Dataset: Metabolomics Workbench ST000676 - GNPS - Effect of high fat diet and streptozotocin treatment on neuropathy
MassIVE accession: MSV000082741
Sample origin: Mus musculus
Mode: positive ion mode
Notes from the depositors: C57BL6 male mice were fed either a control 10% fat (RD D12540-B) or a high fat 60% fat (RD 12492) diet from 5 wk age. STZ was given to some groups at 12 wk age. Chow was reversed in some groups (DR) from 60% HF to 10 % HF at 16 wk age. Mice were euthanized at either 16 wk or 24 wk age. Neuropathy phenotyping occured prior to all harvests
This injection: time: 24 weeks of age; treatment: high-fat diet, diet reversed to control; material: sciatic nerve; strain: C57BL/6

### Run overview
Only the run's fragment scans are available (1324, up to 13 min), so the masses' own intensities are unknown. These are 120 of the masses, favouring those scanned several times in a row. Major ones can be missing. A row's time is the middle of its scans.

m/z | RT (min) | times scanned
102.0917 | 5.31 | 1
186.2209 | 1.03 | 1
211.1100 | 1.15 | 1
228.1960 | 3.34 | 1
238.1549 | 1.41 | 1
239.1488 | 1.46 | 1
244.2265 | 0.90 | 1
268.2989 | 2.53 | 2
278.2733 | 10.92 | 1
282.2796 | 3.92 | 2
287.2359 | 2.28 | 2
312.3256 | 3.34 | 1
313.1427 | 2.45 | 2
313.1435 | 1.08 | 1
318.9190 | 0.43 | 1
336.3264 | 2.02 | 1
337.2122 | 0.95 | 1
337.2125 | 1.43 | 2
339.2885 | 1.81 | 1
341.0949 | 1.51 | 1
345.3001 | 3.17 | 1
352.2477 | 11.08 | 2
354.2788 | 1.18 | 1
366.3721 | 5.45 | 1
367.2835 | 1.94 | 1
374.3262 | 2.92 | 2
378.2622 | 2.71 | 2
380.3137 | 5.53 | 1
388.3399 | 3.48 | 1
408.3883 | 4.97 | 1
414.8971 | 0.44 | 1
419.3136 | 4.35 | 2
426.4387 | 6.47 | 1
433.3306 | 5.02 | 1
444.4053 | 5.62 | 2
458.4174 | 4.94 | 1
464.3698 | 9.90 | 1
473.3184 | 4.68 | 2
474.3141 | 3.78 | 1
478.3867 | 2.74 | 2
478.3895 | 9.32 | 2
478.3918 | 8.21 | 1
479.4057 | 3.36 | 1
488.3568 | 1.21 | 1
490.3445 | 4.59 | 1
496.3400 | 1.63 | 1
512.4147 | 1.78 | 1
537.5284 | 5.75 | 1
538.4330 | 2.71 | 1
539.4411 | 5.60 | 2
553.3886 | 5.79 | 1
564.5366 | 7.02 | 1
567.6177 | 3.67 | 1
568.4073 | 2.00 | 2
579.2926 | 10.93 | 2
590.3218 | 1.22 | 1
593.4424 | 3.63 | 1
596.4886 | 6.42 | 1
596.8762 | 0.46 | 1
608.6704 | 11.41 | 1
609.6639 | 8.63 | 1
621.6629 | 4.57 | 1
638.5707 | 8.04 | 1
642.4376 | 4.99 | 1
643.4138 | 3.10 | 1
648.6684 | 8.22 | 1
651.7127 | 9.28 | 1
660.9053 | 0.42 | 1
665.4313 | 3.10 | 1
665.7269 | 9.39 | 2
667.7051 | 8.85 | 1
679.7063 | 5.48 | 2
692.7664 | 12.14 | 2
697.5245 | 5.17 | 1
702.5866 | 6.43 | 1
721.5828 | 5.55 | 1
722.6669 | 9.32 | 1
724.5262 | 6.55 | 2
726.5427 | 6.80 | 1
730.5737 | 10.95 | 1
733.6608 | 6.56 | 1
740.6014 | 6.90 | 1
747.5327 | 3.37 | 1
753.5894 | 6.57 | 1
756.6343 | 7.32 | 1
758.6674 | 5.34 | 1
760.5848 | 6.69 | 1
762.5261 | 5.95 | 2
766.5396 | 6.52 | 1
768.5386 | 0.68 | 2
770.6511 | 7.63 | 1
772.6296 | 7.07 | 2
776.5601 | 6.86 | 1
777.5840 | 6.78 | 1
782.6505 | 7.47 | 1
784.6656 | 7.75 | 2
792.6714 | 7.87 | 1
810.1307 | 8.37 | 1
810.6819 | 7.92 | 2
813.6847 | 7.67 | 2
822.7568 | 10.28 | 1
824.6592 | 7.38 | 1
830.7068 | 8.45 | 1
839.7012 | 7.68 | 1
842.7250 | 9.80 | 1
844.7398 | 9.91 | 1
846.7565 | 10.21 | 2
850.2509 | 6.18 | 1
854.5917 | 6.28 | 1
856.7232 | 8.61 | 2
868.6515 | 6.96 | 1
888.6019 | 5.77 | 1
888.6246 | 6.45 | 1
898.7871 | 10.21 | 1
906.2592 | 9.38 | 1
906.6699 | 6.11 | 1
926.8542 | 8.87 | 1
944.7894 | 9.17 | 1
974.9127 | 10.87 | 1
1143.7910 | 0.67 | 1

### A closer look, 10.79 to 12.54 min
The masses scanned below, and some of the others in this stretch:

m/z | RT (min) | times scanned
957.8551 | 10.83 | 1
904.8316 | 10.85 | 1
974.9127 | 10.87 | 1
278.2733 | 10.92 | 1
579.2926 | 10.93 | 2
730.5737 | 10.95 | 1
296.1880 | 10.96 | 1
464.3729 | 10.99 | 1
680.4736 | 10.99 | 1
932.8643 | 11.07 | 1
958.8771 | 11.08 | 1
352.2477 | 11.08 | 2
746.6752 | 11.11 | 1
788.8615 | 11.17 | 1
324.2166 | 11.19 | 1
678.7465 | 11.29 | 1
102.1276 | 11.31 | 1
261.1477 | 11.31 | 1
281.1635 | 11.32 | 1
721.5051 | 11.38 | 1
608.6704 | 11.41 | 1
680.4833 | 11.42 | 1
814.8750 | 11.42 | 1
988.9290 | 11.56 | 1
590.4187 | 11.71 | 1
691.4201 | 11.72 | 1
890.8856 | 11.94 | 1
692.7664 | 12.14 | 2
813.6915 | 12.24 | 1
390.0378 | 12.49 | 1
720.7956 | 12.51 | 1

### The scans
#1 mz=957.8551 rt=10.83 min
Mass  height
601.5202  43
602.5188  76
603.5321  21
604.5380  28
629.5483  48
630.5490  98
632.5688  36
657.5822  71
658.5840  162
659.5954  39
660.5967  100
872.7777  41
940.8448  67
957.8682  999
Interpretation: Tentative composition C60H113N2O6+. Another ion of the same compound would help confirm this.
Peaks: 601.5202 = C39H69O4+; 630.5490 = C40H72NO4+; 657.5822 = C43H77O4+; 872.7777 = C59H102NO3+; 957.8682 = C60H113N2O6+ precursor

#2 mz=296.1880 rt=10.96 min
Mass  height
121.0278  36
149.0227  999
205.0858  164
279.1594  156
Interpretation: Tentative composition C16H26NO4+. A better scan would help confirm this.
Peaks: 149.0227 = C8H5O3+; 279.1594 = C16H23O4+
Structure candidates for C16H22O4 [M+NH4]+, most likely first: Dibutyl phthalate, CCCCOC(=O)c1ccccc1C(=O)OCCCC: 0.41; not listed: 0.59

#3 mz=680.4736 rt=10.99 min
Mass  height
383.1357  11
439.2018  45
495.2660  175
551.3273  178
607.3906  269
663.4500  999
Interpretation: [M+NH4]+ of C42H63O4P; probably Tris(2,4-di-tert-butylphenyl)phosphate, CC(C)(C)c1ccc(OP(=O)(Oc2ccc(C(C)(C)C)cc2C(C)(C)C)Oc2ccc(C(C)(C)C)cc2C(C)(C)C)c(C(C)(C)C)c1 or a near isomer.
Peaks: 439.2018 = C26H32O4P+; 495.2660 = C30H40O4P+; 551.3273 = C34H48O4P+; 607.3906 = C38H56O4P+; 663.4500 = C42H64O4P+
Structure candidates for C42H63O4P [M+NH4]+, most likely first: Tris(2,4-di-tert-butylphenyl)phosphate, CC(C)(C)c1ccc(OP(=O)(Oc2ccc(C(C)(C)C)cc2C(C)(C)C)Oc2ccc(C(C)(C)C)cc2C(C)(C)C)c(C(C)(C)C)c1: 0.36; tris(3,5-ditert-butylphenyl) phosphate, CC(C)(C)c1cc(OP(=O)(Oc2cc(C(C)(C)C)cc(C(C)(C)C)c2)Oc2cc(C(C)(C)C)cc(C(C)(C)C)c2)cc(C(C)(C)C)c1: 0.04; not listed: 0.60

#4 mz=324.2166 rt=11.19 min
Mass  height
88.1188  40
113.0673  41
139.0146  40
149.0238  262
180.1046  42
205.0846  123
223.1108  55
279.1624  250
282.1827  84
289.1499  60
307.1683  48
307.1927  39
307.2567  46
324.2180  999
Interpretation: Tentative composition C18H30NO4+.

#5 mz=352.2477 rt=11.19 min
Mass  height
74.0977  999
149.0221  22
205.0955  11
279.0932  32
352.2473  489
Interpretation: The ion is C20H34NO4+. A better scan would help confirm this.

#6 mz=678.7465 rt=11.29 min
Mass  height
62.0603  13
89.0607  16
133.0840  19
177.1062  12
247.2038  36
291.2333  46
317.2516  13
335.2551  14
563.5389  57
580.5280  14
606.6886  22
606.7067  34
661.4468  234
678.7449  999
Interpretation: Small ions: 89.0607 C4H9O2+, 62.0603 C2H8NO+. No formula scored well. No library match.

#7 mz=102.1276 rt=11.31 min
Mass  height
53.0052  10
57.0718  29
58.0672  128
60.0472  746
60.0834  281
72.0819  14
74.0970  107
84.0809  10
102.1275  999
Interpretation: Ion C6H16N+, likely [M+H]+ of C6H15N; structure open. Much of the strong signal is not assigned to this ion.

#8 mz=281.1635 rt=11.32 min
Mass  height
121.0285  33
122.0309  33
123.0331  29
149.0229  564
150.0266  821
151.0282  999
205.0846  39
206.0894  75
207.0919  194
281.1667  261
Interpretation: Tentative composition C16H23O4+. The selected precursor is its M+2 isotope peak.

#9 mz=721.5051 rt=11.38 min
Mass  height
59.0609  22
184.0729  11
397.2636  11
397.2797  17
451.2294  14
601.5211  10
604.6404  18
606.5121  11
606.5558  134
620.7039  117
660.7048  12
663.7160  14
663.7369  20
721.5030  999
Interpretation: Tentative composition C44H70N2O4P+. Another ion of the same compound would help confirm this.

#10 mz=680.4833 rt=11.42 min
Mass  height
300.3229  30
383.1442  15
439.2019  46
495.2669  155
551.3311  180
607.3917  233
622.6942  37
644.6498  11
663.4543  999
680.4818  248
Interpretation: [M+NH4]+ of C42H63O4P; probably Tris(2,4-di-tert-butylphenyl)phosphate, CC(C)(C)c1ccc(OP(=O)(Oc2ccc(C(C)(C)C)cc2C(C)(C)C)Oc2ccc(C(C)(C)C)cc2C(C)(C)C)c(C(C)(C)C)c1 or a near isomer. Likely class: Organic phosphoric acids and derivatives.
Peaks: 439.2019 = C26H32O4P+; 495.2669 = C30H40O4P+; 551.3311 = C34H48O4P+; 607.3917 = C38H56O4P+; 663.4543 = C42H64O4P+; 680.4818 = C42H67NO4P+ precursor
Structure candidates for C42H63O4P [M+NH4]+, most likely first: Tris(2,4-di-tert-butylphenyl)phosphate, CC(C)(C)c1ccc(OP(=O)(Oc2ccc(C(C)(C)C)cc2C(C)(C)C)Oc2ccc(C(C)(C)C)cc2C(C)(C)C)c(C(C)(C)C)c1: 0.36; tris(3,5-ditert-butylphenyl) phosphate, CC(C)(C)c1cc(OP(=O)(Oc2cc(C(C)(C)C)cc(C(C)(C)C)c2)Oc2cc(C(C)(C)C)cc(C(C)(C)C)c2)cc(C(C)(C)C)c1: 0.04; not listed: 0.60

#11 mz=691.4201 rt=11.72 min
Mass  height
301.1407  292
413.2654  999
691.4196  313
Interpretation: Tentative composition C40H60NaO8+. A better scan would help confirm this.

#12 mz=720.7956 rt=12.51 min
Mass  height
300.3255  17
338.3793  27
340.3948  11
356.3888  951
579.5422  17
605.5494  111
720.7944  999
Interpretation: Candidate ion formulas, none certain: C49H102NO+ 0.87. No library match.

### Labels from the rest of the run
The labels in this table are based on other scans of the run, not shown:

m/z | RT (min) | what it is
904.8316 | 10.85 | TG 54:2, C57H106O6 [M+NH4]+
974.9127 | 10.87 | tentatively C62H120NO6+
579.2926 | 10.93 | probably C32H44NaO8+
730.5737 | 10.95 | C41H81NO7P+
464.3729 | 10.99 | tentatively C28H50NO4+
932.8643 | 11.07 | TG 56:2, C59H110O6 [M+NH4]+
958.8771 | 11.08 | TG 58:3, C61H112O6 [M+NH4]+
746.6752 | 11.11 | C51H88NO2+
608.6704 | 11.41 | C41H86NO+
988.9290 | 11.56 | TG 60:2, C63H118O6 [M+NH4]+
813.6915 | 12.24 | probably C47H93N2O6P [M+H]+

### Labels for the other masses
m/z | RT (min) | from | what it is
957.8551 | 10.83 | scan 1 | tentatively C60H113N2O6+
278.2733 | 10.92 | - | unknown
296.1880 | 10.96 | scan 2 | tentatively C16H26NO4+
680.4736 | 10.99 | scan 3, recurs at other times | likely Tris(2,4-di-tert-butylphenyl)phosphate or an isomer, C42H63O4P [M+NH4]+, usually a lab contaminant (perhaps background, or a peak's tail)
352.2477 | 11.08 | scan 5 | probably C20H34NO4+
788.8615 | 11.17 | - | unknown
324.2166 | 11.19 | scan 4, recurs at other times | tentatively C18H30NO4+ (perhaps background, or a peak's tail)
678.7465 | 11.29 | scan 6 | unknown
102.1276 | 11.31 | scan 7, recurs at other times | probably C6H15N [M+H]+ (the spectrum may be mixed) (perhaps background, or a peak's tail)
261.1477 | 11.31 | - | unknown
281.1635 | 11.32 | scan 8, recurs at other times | perhaps an isotope peak of C16H23O4+ (perhaps background, or a peak's tail)
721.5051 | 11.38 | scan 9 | tentatively C44H70N2O4P+
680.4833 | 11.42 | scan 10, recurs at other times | likely Tris(2,4-di-tert-butylphenyl)phosphate or an isomer, C42H63O4P [M+NH4]+, usually a lab contaminant (perhaps background, or a peak's tail)
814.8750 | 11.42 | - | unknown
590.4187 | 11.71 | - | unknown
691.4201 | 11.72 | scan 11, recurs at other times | tentatively C40H60NaO8+ (perhaps background, or a peak's tail)
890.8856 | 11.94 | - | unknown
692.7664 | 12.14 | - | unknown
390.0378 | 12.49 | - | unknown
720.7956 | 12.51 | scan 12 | unknown